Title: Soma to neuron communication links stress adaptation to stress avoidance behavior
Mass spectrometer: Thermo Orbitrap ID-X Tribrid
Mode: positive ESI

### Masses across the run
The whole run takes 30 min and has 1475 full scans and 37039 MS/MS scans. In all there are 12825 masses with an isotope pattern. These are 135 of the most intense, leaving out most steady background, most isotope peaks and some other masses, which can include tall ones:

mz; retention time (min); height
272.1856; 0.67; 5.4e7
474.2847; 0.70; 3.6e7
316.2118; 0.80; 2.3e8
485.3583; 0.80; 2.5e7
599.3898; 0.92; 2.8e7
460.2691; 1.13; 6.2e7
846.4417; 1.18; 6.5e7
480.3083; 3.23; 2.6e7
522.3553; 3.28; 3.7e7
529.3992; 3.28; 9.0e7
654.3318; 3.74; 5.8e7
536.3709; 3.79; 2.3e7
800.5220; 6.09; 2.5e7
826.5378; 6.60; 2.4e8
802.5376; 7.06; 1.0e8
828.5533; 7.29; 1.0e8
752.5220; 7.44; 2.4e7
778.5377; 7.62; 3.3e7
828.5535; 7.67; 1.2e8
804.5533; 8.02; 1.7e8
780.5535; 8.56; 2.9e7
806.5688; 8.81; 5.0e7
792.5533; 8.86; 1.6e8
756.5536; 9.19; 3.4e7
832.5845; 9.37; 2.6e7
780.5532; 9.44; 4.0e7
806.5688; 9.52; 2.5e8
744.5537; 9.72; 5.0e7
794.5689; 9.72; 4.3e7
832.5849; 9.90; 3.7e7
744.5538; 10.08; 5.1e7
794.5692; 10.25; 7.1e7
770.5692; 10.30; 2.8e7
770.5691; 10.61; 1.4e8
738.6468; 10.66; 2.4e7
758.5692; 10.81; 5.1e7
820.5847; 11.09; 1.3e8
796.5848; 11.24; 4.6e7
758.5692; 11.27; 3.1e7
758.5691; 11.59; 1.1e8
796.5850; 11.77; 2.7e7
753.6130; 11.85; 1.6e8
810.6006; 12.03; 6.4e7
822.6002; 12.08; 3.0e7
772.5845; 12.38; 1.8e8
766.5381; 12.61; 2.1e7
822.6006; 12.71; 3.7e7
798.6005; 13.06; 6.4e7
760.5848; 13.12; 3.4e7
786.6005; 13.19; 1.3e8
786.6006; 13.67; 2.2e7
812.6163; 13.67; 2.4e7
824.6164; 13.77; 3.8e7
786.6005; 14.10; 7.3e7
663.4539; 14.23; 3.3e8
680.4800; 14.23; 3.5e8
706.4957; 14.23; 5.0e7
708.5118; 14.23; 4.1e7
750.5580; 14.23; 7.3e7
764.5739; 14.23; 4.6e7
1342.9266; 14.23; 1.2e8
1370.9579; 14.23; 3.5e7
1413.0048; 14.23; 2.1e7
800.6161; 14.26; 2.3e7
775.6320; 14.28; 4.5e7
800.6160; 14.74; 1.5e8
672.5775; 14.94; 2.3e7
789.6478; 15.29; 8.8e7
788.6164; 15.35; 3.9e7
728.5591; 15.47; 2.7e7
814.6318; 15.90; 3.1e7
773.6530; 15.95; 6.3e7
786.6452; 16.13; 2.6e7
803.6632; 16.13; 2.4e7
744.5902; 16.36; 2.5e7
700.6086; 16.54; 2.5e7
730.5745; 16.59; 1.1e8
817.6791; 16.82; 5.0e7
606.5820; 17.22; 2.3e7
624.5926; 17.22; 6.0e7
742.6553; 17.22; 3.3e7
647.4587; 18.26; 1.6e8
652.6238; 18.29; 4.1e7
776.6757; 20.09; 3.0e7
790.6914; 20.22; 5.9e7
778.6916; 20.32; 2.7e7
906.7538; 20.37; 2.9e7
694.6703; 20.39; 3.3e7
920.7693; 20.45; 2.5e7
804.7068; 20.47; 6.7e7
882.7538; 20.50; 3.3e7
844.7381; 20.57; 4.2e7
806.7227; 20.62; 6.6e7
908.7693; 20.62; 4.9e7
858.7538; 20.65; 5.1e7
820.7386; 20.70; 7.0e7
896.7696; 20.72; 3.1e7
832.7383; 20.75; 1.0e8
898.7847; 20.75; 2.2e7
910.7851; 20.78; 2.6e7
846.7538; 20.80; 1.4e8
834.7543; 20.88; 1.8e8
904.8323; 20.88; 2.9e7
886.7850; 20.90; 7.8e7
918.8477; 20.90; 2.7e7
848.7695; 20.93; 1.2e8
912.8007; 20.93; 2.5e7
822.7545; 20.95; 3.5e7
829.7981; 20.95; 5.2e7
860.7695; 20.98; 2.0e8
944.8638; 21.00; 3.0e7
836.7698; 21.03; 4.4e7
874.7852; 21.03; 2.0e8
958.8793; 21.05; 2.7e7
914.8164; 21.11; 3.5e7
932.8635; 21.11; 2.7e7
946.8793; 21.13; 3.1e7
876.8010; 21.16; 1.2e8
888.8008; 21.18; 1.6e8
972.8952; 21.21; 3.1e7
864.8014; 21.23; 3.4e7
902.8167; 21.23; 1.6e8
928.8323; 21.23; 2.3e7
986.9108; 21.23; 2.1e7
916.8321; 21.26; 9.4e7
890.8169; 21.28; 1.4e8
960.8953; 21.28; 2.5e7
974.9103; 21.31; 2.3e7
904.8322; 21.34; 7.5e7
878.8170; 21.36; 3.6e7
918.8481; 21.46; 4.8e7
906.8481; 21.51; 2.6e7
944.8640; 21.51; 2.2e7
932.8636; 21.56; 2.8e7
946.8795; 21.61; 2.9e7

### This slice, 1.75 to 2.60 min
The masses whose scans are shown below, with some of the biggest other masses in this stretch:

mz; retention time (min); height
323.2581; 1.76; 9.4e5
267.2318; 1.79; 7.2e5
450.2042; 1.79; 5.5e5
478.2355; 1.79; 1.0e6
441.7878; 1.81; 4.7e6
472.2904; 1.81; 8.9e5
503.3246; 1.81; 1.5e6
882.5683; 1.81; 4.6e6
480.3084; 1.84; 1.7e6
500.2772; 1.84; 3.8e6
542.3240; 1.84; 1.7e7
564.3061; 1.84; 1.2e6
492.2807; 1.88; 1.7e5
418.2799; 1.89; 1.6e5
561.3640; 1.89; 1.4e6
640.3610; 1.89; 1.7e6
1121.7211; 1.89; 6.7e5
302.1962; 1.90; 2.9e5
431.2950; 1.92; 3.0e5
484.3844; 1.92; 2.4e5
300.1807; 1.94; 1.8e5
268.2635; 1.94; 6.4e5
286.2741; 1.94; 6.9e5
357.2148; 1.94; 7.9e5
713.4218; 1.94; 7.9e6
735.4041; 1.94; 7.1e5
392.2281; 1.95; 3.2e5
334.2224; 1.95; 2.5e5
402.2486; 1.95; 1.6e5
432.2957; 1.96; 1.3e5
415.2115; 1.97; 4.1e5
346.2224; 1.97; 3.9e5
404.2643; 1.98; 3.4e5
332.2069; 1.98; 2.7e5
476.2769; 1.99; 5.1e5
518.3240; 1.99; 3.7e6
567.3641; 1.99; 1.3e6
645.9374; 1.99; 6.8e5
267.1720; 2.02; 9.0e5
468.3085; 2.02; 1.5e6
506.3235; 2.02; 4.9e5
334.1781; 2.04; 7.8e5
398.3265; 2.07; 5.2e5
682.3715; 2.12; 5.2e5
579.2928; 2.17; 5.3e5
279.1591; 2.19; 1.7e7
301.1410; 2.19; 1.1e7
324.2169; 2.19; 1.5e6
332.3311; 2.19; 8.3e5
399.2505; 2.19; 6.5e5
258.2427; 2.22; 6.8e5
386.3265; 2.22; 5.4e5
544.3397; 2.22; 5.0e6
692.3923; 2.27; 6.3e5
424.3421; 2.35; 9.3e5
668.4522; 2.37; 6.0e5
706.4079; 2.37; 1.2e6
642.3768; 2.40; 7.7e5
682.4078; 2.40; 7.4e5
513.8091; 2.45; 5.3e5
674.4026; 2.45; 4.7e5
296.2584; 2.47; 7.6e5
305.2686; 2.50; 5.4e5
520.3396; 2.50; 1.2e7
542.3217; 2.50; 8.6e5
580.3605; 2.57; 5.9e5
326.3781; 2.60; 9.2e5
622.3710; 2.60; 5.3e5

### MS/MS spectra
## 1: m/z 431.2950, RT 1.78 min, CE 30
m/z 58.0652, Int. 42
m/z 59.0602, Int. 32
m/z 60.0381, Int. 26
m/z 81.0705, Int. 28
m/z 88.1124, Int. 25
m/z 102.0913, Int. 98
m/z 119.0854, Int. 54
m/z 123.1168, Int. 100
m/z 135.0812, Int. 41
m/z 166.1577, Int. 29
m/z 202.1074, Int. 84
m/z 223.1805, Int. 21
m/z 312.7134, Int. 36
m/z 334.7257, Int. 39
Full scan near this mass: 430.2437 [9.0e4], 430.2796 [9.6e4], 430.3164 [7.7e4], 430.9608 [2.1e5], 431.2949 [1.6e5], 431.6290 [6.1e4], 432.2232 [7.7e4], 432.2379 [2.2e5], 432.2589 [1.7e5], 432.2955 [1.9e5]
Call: Fragments with one fitting formula: 123.1168 C9H15+, 119.0854 C9H11+, 102.0913 C5H12NO+, 88.1124 C5H14N+, 59.0602 C2H7N2+, 58.0652 C3H8N+. No formula scored well. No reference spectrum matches. The spectrum may be mixed.

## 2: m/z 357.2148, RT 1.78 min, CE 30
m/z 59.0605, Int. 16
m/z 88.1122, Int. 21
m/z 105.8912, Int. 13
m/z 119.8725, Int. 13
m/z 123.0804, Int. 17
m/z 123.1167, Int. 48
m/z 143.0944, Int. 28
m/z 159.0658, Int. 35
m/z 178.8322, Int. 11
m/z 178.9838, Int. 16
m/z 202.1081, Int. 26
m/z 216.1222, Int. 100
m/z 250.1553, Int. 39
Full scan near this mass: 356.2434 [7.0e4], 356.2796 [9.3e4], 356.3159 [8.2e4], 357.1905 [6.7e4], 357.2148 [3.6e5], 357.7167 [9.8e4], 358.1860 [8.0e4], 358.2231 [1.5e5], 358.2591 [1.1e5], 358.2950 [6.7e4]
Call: Fragments with one fitting formula: 123.1167 C9H15+, 123.0804 C8H11O+, 88.1122 C5H14N+, 59.0605 C2H7N2+. No formula scored well. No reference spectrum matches. The spectrum may be mixed.

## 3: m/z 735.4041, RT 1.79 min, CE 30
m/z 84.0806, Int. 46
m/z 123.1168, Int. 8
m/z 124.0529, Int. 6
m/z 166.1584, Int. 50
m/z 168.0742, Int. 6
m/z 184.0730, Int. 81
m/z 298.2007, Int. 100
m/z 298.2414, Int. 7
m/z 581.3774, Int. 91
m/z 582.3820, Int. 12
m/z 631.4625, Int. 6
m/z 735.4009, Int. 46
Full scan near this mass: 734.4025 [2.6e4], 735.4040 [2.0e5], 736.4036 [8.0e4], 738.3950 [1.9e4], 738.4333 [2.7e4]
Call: Fragments with one fitting formula: 166.1584 C11H20N+, 123.1168 C9H15+, 84.0806 C5H10N+. No formula scored well. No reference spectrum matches.

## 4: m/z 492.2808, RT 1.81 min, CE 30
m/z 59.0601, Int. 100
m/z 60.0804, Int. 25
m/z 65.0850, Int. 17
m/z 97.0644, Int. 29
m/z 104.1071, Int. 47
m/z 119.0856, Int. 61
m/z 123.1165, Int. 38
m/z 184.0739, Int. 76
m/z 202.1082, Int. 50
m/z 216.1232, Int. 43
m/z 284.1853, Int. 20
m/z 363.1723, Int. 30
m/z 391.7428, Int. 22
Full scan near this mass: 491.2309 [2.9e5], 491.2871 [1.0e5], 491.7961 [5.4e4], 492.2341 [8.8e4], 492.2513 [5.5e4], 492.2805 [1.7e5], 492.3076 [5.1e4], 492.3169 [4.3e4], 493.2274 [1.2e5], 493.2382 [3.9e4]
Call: Fragments with one fitting formula: 123.1165 C9H15+, 119.0856 C9H11+, 104.1071 C5H14NO+, 97.0644 C6H9O+, 60.0804 C3H10N+, 59.0601 C2H7N2+. No formula scored well. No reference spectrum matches. The spectrum may be mixed.

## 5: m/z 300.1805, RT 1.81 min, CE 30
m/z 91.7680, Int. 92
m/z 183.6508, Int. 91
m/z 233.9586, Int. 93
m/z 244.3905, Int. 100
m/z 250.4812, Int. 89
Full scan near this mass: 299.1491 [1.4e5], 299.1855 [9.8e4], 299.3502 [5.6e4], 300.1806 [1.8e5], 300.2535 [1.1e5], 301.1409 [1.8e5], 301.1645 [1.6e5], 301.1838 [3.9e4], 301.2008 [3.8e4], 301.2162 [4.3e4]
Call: Ion formula C15H26NO5+; adduct and structure open. This scan alone may not settle the call. Some main peaks are unassigned, so the spectrum may be mixed. The spectrum may be mixed.

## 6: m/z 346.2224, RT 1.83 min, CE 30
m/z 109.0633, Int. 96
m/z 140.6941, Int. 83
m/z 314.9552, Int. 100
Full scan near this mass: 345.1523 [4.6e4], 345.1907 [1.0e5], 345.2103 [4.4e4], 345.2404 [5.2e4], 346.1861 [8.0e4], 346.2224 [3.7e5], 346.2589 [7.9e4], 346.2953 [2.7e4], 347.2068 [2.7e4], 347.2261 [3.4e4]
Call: Tentative composition C17H32NO6+. This scan alone may not settle the call. Some main peaks are unassigned, so the spectrum may be mixed.

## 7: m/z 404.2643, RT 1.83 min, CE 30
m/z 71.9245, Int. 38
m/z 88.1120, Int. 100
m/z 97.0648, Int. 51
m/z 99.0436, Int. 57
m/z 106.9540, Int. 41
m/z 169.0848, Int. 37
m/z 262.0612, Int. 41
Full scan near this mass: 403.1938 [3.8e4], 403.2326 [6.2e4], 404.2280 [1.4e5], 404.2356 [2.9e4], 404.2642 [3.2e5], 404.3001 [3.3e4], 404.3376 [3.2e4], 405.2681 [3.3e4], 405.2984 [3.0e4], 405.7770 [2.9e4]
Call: Tentative composition C20H38NO7+. This scan alone may not settle the call. Estimated probability 0.71.
Fragment ions:
- 169.0848 = C9H13O3+
- 99.0436 = C5H7O2+
- 97.0648 = C6H9O+
- 88.1120 = C5H14N+

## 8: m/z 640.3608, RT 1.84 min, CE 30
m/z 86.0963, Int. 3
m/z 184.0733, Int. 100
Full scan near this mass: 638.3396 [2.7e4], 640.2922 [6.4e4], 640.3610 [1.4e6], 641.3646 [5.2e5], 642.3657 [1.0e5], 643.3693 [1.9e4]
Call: Tentative composition C33H55NO9P+.
Fragment ions:
- 184.0733 = C5H15NO4P+

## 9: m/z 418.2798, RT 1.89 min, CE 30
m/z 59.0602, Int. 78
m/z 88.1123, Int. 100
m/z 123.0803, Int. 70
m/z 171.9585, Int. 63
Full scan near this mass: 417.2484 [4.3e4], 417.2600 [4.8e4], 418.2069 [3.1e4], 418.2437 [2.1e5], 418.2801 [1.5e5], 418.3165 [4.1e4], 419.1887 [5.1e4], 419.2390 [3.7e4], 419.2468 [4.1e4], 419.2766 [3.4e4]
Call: Tentative composition C21H40NO7+. This scan alone may not settle the call. Estimated probability 0.71. The spectrum may be mixed.
Fragment ions:
- 123.0803 = C8H11O+
- 88.1123 = C5H14N+

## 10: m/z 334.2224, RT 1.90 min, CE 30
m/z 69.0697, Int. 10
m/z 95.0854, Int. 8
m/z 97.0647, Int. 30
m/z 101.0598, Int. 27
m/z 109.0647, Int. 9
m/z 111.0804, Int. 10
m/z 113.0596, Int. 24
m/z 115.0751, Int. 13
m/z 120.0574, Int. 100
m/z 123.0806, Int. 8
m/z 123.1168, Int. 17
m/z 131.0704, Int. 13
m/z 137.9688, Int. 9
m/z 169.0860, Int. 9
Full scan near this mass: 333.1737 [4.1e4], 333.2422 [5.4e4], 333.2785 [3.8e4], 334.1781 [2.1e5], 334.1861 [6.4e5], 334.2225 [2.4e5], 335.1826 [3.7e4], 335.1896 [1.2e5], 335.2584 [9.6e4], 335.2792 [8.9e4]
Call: Ion C16H32NO6+, likely [M+NH4]+ of C16H28O6; structure open. Estimated probability 0.72. The spectrum may be mixed.
Fragment ions:
- 169.0860 = C9H13O3+
- 131.0704 = C6H11O3+
- 123.1168 = C9H15+
- 123.0806 = C8H11O+
- 120.0574 = C8H8O+•
- 115.0751 = C6H11O2+
- 113.0596 = C6H9O2+
- 111.0804 = C7H11O+
- 109.0647 = C7H9O+
- 101.0598 = C5H9O2+
- 97.0647 = C6H9O+
- 95.0854 = C7H11+
- 69.0697 = C5H9+

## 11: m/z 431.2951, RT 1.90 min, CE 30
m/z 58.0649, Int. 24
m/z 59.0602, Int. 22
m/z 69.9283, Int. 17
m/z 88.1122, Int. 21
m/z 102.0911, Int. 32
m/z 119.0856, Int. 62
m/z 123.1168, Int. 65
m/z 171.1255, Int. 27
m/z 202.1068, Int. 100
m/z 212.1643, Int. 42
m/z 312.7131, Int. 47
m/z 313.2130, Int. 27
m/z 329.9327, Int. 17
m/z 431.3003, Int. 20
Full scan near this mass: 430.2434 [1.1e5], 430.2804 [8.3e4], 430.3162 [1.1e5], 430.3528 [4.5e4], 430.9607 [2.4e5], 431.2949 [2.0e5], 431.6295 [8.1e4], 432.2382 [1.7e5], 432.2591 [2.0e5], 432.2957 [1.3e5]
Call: Fragments with one fitting formula: 123.1168 C9H15+, 119.0856 C9H11+, 102.0911 C5H12NO+, 88.1122 C5H14N+, 59.0602 C2H7N2+, 58.0649 C3H8N+. No formula scored well. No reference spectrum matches. The spectrum may be mixed.

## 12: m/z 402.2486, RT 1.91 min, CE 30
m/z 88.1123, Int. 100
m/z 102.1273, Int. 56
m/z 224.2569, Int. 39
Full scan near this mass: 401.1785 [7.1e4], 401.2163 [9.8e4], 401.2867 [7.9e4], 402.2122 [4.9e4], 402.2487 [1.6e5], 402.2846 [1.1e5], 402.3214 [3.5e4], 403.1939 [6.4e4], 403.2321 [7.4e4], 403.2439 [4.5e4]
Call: Tentative composition C20H36NO7+. This scan alone may not settle the call. Estimated probability 0.71. The spectrum may be mixed.
Fragment ions:
- 102.1273 = C6H16N+
- 88.1123 = C5H14N+

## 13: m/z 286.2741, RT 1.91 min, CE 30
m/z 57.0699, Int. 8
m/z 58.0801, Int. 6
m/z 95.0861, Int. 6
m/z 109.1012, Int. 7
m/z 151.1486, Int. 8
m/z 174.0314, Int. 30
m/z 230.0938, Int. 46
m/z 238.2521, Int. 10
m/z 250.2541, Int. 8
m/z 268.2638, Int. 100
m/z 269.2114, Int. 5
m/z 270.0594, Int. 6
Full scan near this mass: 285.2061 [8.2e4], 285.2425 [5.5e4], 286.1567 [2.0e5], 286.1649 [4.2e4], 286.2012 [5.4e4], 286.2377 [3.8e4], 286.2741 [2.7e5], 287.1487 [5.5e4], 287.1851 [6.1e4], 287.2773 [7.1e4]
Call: Ion C17H36NO2+, likely [M+H]+ of C17H35NO2; structure open. Estimated probability 0.98.
Fragment ions:
- 268.2638 = C17H34NO+
- 238.2521 = C16H32N+
- 151.1486 = C11H19+
- 109.1012 = C8H13+
- 95.0861 = C7H11+
- 57.0699 = C4H9+

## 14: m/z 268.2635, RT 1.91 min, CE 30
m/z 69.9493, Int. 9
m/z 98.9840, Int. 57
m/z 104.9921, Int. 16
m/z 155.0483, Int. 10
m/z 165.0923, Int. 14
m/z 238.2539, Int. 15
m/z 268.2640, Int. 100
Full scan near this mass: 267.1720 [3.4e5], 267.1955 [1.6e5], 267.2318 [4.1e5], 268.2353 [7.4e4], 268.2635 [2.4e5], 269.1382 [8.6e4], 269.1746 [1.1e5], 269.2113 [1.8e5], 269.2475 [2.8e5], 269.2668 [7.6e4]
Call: Tentative composition C17H34NO+. This scan alone may not settle the call.

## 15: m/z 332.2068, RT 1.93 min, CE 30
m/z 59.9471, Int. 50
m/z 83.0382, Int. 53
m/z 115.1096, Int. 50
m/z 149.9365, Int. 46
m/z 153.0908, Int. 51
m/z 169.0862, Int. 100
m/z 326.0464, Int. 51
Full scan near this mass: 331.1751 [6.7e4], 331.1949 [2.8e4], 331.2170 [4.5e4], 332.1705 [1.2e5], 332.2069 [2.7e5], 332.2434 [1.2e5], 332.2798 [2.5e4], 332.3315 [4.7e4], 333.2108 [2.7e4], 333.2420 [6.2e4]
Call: Tentative composition C16H30NO6+. This scan alone may not settle the call. Some main peaks are unassigned, so the spectrum may be mixed. The spectrum may be mixed.

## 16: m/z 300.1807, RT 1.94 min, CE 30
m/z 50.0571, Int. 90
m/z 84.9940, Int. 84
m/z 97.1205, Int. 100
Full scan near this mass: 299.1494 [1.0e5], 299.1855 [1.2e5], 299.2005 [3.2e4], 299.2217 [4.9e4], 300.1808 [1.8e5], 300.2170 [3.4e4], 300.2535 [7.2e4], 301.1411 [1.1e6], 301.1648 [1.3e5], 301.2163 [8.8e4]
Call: Tentative composition C15H26NO5+. This scan alone may not settle the call. Some main peaks are unassigned, so the spectrum may be mixed.

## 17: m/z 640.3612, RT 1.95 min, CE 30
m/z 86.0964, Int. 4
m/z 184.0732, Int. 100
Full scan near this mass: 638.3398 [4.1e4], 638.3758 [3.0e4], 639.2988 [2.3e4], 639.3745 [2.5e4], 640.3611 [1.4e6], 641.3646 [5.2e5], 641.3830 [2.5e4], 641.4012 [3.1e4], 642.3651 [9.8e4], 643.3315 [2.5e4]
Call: Tentative composition C33H55NO9P+.
Fragment ions:
- 184.0732 = C5H15NO4P+

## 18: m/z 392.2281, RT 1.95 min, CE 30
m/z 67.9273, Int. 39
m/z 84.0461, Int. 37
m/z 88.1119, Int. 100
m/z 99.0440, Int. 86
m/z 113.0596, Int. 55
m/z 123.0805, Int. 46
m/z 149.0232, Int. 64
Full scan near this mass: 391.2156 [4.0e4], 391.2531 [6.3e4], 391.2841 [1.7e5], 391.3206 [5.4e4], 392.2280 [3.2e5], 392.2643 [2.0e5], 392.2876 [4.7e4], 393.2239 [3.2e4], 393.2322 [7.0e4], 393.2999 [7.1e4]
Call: Tentative composition C18H34NO8+. This scan alone may not settle the call. Estimated probability 0.79. The spectrum may be mixed.
Fragment ions:
- 149.0232 = C8H5O3+
- 123.0805 = C8H11O+
- 113.0596 = C6H9O2+
- 99.0440 = C5H7O2+
- 88.1119 = C5H14N+

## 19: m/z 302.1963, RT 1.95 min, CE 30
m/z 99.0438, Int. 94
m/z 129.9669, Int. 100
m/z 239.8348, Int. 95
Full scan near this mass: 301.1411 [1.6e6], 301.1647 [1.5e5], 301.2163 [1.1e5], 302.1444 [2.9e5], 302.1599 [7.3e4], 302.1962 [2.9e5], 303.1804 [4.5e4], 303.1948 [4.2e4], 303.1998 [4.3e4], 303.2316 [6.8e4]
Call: Ion formula C15H28NO5+; adduct and structure open. This scan alone may not settle the call. The spectrum may be mixed.

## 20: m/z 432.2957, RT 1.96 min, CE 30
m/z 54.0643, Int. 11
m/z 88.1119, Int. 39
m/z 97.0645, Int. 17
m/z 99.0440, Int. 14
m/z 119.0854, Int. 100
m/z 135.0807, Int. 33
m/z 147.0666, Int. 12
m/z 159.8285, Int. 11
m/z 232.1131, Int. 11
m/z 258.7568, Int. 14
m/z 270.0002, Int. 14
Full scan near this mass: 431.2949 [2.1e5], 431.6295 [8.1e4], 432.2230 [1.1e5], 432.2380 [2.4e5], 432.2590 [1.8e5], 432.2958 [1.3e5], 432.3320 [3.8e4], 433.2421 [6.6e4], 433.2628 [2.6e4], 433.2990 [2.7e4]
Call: Ranked ion formulas (unconfirmed): C22H42NO7+ 0.68. Assuming C22H42NO7+: peaks explained: 135.0807 C9H11O+, 119.0854 C9H11+, 99.0440 C5H7O2+, 97.0645 C6H9O+. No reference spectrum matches. The spectrum may be mixed.

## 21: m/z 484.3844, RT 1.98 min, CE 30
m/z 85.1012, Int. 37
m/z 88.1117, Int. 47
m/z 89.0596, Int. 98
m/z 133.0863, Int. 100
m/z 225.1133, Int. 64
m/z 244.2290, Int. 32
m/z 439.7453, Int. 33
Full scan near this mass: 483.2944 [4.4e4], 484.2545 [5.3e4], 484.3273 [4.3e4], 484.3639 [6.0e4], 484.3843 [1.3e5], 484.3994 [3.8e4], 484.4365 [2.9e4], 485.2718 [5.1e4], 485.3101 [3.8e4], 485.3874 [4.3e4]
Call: Ion formula C24H54NO8+; adduct and structure open. Estimated probability 0.97. Class: Organooxygen compounds. This scan alone may not settle the call. The spectrum may be mixed.
Fragment ions:
- 133.0863 = C6H13O3+
- 89.0596 = C4H9O2+
- 85.1012 = C6H13+

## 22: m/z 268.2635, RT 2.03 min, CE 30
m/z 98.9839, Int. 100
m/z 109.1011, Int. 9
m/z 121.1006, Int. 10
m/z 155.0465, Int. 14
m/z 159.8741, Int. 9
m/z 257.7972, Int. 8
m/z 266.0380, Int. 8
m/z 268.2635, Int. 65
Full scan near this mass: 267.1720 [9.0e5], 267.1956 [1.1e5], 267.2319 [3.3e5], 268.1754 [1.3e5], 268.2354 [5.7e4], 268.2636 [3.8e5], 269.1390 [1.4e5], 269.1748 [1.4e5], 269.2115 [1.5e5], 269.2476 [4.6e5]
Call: Tentative composition C17H34NO+. This scan alone may not settle the call. Some main peaks are unassigned, so the spectrum may be mixed.

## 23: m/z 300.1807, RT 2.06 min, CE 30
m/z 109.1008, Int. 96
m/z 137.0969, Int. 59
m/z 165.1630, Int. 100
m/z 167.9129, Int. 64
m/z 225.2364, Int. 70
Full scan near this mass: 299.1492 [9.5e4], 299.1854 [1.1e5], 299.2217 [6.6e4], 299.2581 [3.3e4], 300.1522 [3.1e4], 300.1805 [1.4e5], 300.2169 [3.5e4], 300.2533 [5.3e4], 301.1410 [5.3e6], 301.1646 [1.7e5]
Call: Tentative composition C15H26NO5+. Estimated probability 0.51. The spectrum may be mixed.
Fragment ions:
- 165.1630 = C12H21+
- 137.0969 = C9H13O+
- 109.1008 = C8H13+

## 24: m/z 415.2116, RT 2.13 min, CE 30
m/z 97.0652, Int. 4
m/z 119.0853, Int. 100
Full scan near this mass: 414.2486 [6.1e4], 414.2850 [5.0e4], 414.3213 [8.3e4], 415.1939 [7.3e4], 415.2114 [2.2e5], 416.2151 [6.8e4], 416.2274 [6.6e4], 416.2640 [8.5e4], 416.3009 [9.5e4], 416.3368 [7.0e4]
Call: Ion formula C24H31O6+; adduct and structure open. This scan alone may not settle the call. Estimated probability 0.96.
Fragment ions:
- 119.0853 = C9H11+
- 97.0652 = C6H9O+
Structure candidates, most likely first:
- Schizandrin, COc1cc2c(c(OC)c1OC)-c1c(cc(OC)c(OC)c1OC)CC(C)(O)C(C)C2 as [M+H-H2O]+: 0.23
- Dimethyldibenzylidene sorbitol, Cc1ccc(C2OC3COC(c4ccc(C)c(C)c4)OC3C(C(O)CO)O2)cc1C as [M+H]+: 0.05
- CCc1ccc(C2OC3COC(c4ccc(CC)cc4)OC3C(C(O)CO)O2)cc1 as [M+H]+: 0.03
- something else: 0.69

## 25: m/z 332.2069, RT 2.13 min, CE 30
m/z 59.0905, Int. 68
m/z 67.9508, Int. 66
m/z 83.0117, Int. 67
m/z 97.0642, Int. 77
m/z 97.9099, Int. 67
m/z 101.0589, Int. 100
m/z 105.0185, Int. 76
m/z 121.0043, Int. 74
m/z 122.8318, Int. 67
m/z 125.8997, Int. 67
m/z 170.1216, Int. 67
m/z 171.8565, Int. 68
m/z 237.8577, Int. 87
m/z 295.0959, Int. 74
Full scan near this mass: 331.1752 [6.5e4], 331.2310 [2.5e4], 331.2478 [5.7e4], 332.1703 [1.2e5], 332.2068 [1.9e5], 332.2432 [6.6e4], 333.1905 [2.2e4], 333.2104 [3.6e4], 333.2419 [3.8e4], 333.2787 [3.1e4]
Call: Tentative composition C16H30NO6+. This scan alone may not settle the call. Some main peaks are unassigned, so the spectrum may be mixed. The spectrum may be mixed.

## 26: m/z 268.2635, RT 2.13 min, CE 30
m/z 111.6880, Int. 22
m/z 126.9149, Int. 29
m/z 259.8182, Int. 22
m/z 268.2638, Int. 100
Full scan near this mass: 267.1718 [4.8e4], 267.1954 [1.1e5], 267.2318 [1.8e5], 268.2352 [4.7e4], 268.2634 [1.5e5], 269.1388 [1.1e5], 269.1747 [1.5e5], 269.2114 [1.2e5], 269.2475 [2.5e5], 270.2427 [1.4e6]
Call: Ion formula C17H34NO+; adduct and structure open. This scan alone may not settle the call. The spectrum may be mixed.

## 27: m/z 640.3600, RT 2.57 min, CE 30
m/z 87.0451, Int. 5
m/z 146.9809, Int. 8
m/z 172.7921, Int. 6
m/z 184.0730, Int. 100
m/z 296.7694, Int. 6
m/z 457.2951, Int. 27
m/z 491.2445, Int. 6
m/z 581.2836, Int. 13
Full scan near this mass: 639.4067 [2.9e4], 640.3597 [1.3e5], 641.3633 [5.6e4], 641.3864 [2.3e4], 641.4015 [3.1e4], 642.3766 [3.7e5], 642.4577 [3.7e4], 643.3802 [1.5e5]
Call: Ion formula C31H56NNaO9P+; adduct and structure open. Estimated probability 0.93. Class: Glycerophospholipids. Another ion of the same compound would help confirm this.
Fragment ions:
- 581.2836 = C28H47NaO9P+
- 457.2951 = C28H41O5+
- 146.9809 = C2H5NaO4P+

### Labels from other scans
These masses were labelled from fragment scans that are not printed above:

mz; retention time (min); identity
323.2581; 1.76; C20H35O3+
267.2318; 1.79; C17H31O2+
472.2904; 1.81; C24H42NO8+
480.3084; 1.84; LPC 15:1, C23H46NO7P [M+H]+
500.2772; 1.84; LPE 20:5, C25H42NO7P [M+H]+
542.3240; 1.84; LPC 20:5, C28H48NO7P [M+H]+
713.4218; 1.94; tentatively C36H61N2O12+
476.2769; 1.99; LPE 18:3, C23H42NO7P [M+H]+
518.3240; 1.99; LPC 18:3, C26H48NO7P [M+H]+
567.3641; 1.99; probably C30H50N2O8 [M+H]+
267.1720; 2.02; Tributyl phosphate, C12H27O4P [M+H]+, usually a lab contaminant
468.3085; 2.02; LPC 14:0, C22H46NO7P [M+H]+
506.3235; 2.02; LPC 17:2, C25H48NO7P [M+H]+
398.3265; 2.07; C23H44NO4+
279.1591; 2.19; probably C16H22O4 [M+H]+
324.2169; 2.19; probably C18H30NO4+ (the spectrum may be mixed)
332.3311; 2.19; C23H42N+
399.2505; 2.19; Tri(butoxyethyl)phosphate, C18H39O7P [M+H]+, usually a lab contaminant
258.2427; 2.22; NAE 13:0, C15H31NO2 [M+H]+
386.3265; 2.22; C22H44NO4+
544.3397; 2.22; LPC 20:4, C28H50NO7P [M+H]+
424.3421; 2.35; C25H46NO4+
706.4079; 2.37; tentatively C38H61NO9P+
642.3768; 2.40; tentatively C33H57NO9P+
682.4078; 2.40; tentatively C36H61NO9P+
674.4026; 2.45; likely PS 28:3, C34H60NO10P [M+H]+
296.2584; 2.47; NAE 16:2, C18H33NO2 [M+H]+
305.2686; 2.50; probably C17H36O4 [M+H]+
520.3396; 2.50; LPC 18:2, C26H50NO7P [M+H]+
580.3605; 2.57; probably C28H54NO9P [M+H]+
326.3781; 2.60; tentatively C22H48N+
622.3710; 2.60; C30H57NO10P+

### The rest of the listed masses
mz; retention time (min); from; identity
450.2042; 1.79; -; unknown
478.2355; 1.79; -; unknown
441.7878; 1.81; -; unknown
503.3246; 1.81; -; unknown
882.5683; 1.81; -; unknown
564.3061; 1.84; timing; probably [M+Na]+ of the molecule that gives 542.3240 (LPC 20:5)
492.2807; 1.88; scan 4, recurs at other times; unknown (perhaps background, or a peak's tail)
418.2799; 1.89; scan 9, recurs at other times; tentatively C21H40NO7+ (the spectrum may be mixed) (perhaps background, or a peak's tail)
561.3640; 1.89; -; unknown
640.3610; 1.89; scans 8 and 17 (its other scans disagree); tentatively C33H55NO9P+
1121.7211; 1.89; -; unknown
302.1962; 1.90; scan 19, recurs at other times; probably C15H28NO5+ (the spectrum may be mixed) (perhaps background, or a peak's tail)
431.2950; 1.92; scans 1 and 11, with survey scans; probably an isotope peak of 430.9607
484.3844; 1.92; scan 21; probably C24H54NO8+ (the spectrum may be mixed)
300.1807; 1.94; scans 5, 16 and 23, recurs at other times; probably C15H26NO5+ (the spectrum may be mixed) (perhaps background, or a peak's tail)
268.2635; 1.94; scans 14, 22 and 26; tentatively C17H34NO+
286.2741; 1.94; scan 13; probably C17H35NO2 [M+H]+
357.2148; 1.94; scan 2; unknown
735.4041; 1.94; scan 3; unknown
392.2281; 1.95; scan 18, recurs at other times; tentatively C18H34NO8+ (the spectrum may be mixed) (perhaps background, or a peak's tail)
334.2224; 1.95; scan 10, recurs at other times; probably C16H28O6 [M+NH4]+ (the spectrum may be mixed) (perhaps background, or a peak's tail)
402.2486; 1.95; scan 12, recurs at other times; tentatively C20H36NO7+ (the spectrum may be mixed) (perhaps background, or a peak's tail)
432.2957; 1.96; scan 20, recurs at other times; unknown (perhaps background, or a peak's tail)
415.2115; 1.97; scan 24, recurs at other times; probably C24H31O6+ (perhaps background, or a peak's tail)
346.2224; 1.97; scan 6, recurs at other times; tentatively C17H32NO6+ (the spectrum may be mixed) (perhaps background, or a peak's tail)
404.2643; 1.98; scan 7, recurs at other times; tentatively C20H38NO7+ (perhaps background, or a peak's tail)
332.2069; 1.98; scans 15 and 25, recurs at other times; tentatively C16H30NO6+ (the spectrum may be mixed) (perhaps background, or a peak's tail)
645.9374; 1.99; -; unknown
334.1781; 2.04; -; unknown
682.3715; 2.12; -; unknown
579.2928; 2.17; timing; probably [2M+Na]+ of the molecule that gives 279.1591 (C16H22O4)
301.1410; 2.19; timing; probably [M+Na]+ of the molecule that gives 279.1591 (C16H22O4)
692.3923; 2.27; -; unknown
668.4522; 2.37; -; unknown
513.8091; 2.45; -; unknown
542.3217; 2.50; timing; probably [M+Na]+ of the molecule that gives 520.3396 (LPC 18:2)

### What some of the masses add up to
- At 1.84 min, 2 masses probably come from one molecule, LPC 20:5 (C28H48NO7P): 542.3240 [M+H]+ and 564.3061 [M+Na]+.
- At 2.19 min, 3 masses probably come from one molecule, C16H22O4: 279.1591 [M+H]+, 301.1410 [M+Na]+ and 579.2928 [2M+Na]+.
- At 2.50 min, 2 masses probably come from one molecule, LPC 18:2 (C26H50NO7P): 520.3396 [M+H]+ and 542.3217 [M+Na]+.